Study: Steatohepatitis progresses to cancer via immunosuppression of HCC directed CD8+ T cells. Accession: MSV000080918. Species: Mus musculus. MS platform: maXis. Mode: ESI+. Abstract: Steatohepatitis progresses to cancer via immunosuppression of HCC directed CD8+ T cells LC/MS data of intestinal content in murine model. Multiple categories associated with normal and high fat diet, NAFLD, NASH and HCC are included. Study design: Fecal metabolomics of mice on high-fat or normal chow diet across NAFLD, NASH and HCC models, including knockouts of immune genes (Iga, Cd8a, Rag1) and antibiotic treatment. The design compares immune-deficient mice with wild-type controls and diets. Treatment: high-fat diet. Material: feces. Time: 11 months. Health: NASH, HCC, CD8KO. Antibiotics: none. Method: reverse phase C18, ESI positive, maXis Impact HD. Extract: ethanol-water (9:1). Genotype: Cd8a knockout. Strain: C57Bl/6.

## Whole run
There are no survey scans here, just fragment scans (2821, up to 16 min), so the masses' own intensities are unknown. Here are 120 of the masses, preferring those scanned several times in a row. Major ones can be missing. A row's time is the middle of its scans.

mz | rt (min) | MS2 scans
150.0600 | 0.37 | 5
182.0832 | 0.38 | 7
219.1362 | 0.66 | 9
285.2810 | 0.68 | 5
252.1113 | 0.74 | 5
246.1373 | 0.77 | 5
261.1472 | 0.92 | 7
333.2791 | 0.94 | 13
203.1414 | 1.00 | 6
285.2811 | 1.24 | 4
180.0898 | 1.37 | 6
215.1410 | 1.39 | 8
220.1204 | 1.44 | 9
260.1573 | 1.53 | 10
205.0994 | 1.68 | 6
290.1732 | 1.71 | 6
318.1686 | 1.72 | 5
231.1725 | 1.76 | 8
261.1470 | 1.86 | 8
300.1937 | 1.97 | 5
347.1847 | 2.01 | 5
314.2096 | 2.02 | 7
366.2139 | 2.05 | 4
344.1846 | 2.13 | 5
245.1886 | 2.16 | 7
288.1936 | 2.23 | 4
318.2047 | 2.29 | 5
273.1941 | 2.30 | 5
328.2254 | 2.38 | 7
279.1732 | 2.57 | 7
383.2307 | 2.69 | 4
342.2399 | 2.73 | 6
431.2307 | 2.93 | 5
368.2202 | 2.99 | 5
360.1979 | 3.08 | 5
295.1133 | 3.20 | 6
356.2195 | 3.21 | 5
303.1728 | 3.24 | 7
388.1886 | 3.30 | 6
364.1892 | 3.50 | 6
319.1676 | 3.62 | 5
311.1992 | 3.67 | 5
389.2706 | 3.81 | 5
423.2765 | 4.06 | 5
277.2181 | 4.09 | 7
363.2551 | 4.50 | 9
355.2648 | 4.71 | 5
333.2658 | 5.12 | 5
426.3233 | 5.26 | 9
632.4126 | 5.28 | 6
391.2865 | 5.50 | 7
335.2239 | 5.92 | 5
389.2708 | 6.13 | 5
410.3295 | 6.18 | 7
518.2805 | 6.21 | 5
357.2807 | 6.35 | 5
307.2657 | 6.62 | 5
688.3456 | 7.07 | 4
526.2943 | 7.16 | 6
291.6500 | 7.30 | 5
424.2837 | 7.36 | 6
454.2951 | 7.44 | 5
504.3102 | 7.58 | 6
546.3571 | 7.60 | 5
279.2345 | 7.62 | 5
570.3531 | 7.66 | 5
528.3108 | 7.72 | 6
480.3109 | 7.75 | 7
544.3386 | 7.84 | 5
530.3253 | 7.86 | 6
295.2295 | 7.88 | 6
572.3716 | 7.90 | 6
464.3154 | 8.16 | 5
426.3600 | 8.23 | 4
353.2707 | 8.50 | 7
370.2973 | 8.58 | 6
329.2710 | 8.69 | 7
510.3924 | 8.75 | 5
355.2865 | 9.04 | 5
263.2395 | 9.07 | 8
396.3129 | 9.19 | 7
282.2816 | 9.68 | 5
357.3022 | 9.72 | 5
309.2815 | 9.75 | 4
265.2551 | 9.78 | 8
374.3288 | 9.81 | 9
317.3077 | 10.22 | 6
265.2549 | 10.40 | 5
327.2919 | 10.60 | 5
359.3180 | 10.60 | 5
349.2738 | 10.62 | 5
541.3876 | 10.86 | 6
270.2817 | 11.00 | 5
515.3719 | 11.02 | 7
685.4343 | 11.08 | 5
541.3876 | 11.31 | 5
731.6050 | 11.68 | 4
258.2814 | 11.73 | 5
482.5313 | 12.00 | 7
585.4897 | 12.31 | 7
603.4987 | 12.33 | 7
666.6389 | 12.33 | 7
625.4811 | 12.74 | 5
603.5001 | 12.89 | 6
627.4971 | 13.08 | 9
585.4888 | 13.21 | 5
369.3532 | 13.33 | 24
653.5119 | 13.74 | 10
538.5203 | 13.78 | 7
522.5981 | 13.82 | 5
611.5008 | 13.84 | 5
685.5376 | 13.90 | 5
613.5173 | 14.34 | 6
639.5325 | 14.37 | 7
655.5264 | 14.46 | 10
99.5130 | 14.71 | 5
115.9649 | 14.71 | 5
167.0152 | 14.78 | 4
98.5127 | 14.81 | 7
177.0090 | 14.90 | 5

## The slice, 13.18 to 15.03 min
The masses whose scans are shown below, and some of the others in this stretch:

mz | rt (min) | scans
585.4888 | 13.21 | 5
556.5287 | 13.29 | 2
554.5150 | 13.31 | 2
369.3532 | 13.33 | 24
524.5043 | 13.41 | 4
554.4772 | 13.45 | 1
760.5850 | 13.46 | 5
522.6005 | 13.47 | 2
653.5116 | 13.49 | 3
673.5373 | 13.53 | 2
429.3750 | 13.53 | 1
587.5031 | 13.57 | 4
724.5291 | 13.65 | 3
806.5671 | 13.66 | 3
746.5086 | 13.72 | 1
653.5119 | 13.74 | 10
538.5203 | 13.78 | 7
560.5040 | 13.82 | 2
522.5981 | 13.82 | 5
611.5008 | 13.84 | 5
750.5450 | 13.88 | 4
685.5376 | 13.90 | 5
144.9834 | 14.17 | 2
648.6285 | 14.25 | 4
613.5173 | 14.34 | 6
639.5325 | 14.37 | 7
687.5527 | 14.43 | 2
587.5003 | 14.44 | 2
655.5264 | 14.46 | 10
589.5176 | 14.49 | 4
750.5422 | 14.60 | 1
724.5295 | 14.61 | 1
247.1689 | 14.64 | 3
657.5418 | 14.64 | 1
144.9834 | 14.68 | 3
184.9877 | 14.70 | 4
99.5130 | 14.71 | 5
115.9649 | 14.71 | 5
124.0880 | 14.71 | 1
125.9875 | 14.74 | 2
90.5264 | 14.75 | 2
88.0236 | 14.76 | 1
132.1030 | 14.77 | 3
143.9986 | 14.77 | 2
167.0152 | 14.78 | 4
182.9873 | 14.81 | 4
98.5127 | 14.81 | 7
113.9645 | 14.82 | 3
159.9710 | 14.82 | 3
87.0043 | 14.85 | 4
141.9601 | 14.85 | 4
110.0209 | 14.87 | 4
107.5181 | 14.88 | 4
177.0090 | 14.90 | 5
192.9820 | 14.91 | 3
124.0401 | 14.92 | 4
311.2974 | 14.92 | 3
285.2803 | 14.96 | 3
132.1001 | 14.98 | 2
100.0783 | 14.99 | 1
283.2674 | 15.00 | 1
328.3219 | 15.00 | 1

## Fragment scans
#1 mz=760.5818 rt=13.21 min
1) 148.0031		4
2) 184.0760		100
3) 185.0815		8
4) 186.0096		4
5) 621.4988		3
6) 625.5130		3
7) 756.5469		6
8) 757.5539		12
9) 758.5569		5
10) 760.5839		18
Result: Likely the lipid PC 34:1 (C42H82NO8P, [M+H]+).

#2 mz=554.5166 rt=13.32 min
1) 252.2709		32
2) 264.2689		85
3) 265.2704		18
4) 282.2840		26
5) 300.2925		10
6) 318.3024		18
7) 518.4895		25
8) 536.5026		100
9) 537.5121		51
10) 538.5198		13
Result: C34H68NO4+; most likely C34H67NO4 as [M+H]+. No structure assigned. Class: Organooxygen compounds.
Annotated peaks:
  m/z 252.2709 C17H34N+
  m/z 264.2689 C18H34N+
  m/z 282.2840 C18H36NO+
  m/z 300.2925 C18H38NO2+
  m/z 318.3024 C18H40NO3+
  m/z 536.5026 C34H66NO3+ (loss of H2O)

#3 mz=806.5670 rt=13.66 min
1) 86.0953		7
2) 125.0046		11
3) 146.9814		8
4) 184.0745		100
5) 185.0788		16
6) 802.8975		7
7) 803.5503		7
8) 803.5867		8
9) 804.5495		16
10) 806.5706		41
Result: Likely the lipid PC 38:6 (C46H80NO8P, [M+H]+).
Annotated peaks:
  m/z 86.0953 C5H12N+
  m/z 806.5706 precursor

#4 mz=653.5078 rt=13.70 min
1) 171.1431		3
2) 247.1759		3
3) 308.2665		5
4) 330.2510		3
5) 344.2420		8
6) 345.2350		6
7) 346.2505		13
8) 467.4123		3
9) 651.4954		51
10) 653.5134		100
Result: Tentative composition C40H70NaO5+. Another ion of the same compound would help confirm this.

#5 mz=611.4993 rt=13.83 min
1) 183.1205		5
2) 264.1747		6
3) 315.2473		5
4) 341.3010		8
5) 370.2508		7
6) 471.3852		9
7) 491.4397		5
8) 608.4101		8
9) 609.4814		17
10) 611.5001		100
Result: Tentative composition C40H67O4+. A better scan would help confirm this.

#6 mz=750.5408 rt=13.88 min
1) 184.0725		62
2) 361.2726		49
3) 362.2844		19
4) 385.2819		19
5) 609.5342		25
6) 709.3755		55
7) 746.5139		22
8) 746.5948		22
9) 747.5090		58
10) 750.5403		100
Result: Composition C43H77NO7P+; not identified further. A better scan would help confirm this.

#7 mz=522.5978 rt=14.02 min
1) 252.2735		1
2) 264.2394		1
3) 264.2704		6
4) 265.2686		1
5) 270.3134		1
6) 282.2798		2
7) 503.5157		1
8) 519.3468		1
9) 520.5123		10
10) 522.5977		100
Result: Tentative composition C36H76N+. A better scan would help confirm this.

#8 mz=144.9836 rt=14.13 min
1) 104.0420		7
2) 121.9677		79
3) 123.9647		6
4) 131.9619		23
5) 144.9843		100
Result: Tentative composition C5H2N2NaS+. A better scan would help confirm this.

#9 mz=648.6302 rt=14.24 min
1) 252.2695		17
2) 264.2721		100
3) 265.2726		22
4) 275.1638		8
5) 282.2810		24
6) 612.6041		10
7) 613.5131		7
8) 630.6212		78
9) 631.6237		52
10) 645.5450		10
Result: Cer 18:1;O2/24:1, C42H81NO3, [M+H]+; ceramide by its class-specific fragments. Double-bond positions are not determined.
Annotated peaks:
  m/z 252.2695 C17H34N+
  m/z 264.2721 C18H34N+
  m/z 282.2810 C18H36NO+
  m/z 612.6041 C42H78NO+ (loss of 2 H2O)
  m/z 630.6212 C42H80NO2+ (loss of H2O)

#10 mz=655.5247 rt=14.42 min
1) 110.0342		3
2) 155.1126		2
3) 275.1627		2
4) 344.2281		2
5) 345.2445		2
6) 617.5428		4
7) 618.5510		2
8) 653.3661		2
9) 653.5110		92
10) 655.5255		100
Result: Tentative composition C40H72NaO5+. A better scan would help confirm this.

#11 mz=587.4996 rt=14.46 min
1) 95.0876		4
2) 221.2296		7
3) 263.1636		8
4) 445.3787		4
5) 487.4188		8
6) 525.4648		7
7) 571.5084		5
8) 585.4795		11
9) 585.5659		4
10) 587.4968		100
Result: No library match. Formula: undetermined. Low-mass fragments fit 95.0876 C7H11+.

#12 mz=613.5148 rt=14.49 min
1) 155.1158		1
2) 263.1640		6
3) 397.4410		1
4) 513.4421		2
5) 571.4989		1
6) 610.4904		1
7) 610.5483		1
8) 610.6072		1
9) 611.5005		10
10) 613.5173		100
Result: Tentative composition C40H69O4+. A better scan would help confirm this.

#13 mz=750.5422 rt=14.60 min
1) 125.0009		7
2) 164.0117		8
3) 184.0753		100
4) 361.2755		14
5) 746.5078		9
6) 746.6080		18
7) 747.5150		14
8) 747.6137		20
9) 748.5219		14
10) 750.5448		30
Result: Tentative composition C43H77NO7P+. Class: Glycerophospholipids.
Annotated peaks:
  m/z 125.0009 C2H6O4P+
  m/z 164.0117 C4H7NO4P+
  m/z 361.2755 C23H37O3+
  m/z 750.5448 precursor

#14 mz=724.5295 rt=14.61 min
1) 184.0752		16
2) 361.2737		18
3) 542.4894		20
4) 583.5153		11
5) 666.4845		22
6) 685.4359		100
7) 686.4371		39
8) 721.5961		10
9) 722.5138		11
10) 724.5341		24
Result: Tentative composition C41H75NO7P+. Much of the strong signal is not assigned to this ion.

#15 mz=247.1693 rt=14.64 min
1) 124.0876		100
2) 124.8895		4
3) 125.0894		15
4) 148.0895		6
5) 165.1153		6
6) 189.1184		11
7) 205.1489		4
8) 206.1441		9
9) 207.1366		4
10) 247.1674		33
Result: Tentative composition C12H19N6+.
Annotated peaks:
  m/z 124.0876 C6H10N3+
  m/z 148.0895 C8H10N3+ (loss of C4H9N3)
  m/z 165.1153 C8H13N4+ (loss of C4H6N2)
  m/z 247.1674 precursor

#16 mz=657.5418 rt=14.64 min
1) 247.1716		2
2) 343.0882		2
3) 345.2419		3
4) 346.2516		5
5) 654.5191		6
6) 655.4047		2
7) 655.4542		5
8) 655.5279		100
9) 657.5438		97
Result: Tentative composition C40H74NaO5+. A better scan would help confirm this.

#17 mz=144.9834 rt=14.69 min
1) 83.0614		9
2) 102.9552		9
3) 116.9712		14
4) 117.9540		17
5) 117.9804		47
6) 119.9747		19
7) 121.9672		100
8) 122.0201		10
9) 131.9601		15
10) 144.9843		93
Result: Reads as inorganic or metal-containing ion. A better scan would help confirm this.

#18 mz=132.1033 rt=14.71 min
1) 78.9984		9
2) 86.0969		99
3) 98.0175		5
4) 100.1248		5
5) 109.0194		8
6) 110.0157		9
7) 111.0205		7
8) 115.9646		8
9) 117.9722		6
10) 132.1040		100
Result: Tentatively Leucine, CC(C)CC(N)C(=O)O or a related isomer (C6H13NO2, [M+H]+). Class: Carboxylic acids and derivatives. A better scan would help confirm this.
Annotated peaks:
  m/z 86.0969 C5H12N+ (loss of CH2O2)
  m/z 132.1040 precursor

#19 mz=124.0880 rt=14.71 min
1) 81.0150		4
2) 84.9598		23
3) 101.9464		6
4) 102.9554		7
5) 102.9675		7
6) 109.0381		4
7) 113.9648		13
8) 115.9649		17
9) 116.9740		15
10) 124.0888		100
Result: Tentative composition C6H10N3+. A better scan would help confirm this.

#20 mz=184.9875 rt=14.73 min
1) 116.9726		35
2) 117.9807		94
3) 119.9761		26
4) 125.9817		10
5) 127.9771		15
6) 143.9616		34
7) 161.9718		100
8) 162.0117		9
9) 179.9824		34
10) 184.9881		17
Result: Reads as inorganic or metal-containing ion.

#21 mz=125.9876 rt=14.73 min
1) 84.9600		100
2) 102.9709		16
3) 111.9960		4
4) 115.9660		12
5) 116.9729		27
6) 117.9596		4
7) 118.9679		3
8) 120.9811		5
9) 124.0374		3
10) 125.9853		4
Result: Reads as inorganic or metal-containing ion.

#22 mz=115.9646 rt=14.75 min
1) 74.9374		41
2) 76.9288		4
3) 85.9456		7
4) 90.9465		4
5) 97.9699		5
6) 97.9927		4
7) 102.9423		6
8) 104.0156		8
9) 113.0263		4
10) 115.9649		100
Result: Reads as inorganic or metal-containing ion. A better scan would help confirm this.

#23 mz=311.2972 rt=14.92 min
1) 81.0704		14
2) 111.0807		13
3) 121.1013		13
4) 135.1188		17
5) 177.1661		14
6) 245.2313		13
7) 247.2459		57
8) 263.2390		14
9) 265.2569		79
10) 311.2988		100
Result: Level 3: C20H38O2 | [M+H]+ | FA 18:1 ethyl ester or isomer. The chain is known only by its carbons and double bonds. Compound class: fatty acid ester.
Annotated peaks:
  m/z 81.0704 C6H9+
  m/z 111.0807 C7H11O+
  m/z 121.1013 C9H13+
  m/z 135.1188 C10H15+
  m/z 247.2459 C18H31+
  m/z 265.2569 C18H33O+ (loss of C2H6O)
  m/z 311.2988 precursor

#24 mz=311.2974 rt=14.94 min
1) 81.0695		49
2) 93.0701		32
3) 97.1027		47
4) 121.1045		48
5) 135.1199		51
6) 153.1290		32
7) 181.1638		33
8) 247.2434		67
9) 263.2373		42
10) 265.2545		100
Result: C20H39O2+; most likely C20H38O2 as [M+H]+. No structure assigned. Class: Fatty Acyls.
Annotated peaks:
  m/z 81.0695 C6H9+
  m/z 93.0701 C7H9+
  m/z 97.1027 C7H13+
  m/z 153.1290 C10H17O+
  m/z 247.2434 C18H31+
  m/z 263.2373 C18H31O+
  m/z 265.2545 C18H33O+ (loss of C2H6O)

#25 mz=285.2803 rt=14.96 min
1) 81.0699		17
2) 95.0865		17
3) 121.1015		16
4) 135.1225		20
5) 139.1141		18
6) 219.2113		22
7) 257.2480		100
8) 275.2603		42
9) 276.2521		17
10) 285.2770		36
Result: Composition C18H37O2+; not identified further. Class: Fatty Acyls.
Candidates for C18H36O2 [M+H]+, with the chance of each:
  ethyl hexadecanoate, CCCCCCCCCCCCCCCC(=O)OCC 0.10
  not listed 0.90
Annotated peaks:
  m/z 81.0699 C6H9+
  m/z 95.0865 C7H11+
  m/z 121.1015 C9H13+
  m/z 139.1141 C9H15O+
  m/z 219.2113 C16H27+
  m/z 257.2480 C16H33O2+ (loss of C2H4)
  m/z 285.2770 precursor

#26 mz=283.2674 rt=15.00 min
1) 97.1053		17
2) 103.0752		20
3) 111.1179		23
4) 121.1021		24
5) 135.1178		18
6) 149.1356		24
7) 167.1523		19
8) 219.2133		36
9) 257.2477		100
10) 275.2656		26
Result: Tentative composition C18H35O2+. A better scan would help confirm this.
Annotated peaks:
  m/z 103.0752 C5H11O2+
  m/z 111.1179 C8H15+
  m/z 121.1021 C9H13+
  m/z 135.1178 C10H15+
  m/z 219.2133 C16H27+
  m/z 257.2477 C16H33O2+ (loss of C2H2)

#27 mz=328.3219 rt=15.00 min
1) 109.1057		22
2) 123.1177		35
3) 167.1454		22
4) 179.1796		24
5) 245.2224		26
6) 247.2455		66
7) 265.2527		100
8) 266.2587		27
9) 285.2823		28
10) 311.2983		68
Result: Likely the lipid FA 18:1 ethyl ester (C20H38O2, [M+NH4]+).
Annotated peaks:
  m/z 123.1177 C9H15+
  m/z 167.1454 C11H19O+
  m/z 179.1796 C13H23+
  m/z 247.2455 C18H31+
  m/z 265.2527 C18H33O+
  m/z 285.2823 C18H37O2+ (loss of C2H5N)
  m/z 311.2983 C20H39O2+ (loss of NH3)

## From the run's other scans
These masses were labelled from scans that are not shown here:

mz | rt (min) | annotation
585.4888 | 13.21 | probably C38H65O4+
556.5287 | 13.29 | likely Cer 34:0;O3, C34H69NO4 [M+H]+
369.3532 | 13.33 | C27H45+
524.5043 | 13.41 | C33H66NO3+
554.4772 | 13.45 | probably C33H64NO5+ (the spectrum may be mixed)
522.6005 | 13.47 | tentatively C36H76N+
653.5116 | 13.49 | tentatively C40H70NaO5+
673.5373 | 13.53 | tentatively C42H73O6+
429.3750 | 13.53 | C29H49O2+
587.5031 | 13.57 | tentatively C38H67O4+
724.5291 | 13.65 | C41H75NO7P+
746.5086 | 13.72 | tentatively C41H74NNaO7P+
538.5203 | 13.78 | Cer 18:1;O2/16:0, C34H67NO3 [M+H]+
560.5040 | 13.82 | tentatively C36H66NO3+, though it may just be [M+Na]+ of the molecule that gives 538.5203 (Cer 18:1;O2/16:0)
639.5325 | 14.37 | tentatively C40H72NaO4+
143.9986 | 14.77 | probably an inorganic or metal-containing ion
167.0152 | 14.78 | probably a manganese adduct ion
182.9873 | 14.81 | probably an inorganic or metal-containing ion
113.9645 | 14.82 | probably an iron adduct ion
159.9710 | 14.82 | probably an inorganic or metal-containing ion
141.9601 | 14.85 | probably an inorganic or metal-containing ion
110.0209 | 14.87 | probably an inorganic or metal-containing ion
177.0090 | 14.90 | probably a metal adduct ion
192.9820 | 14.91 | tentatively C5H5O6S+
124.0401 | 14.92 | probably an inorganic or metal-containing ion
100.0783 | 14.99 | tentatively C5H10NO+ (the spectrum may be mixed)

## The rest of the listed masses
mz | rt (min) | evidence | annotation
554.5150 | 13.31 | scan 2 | probably C34H67NO4 [M+H]+
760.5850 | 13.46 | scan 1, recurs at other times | likely PC 34:1, C42H82NO8P [M+H]+ (perhaps background, or a peak's tail)
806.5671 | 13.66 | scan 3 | likely PC 38:6, C46H80NO8P [M+H]+
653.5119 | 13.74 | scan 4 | tentatively C40H70NaO5+
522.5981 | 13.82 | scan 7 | tentatively C36H76N+
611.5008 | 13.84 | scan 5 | tentatively C40H67O4+
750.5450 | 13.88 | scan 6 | probably C43H77NO7P+
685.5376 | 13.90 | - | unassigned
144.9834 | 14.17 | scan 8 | tentatively C5H2N2NaS+
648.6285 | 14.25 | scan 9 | Cer 18:1;O2/24:1, C42H81NO3 [M+H]+
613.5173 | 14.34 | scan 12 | tentatively C40H69O4+
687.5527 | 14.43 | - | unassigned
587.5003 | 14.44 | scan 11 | unassigned
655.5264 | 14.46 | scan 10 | tentatively C40H72NaO5+
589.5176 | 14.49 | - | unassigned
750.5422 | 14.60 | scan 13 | tentatively C43H77NO7P+
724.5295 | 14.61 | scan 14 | tentatively C41H75NO7P+ (the spectrum may be mixed)
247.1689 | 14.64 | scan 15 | tentatively C12H19N6+
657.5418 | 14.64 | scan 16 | tentatively C40H74NaO5+
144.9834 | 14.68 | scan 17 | probably an inorganic or metal-containing ion
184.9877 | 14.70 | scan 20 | probably an inorganic or metal-containing ion
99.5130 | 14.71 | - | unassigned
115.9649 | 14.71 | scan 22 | probably an inorganic or metal-containing ion
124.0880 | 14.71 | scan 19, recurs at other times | tentatively C6H10N3+ (perhaps background, or a peak's tail)
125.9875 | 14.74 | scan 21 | probably an inorganic or metal-containing ion
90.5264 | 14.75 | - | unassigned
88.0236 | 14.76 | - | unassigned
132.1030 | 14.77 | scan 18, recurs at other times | tentatively Leucine or an isomer, C6H13NO2 [M+H]+ (perhaps background, or a peak's tail)
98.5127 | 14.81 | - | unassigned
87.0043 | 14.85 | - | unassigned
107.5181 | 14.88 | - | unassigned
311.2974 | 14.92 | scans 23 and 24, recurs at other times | tentatively FA 18:1 ethyl ester or an isomer, C20H38O2 [M+H]+ (perhaps background, or a peak's tail)
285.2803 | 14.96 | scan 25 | C18H37O2+
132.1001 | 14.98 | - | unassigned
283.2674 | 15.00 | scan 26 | tentatively C18H35O2+
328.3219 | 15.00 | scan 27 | likely FA 18:1 ethyl ester, C20H38O2 [M+NH4]+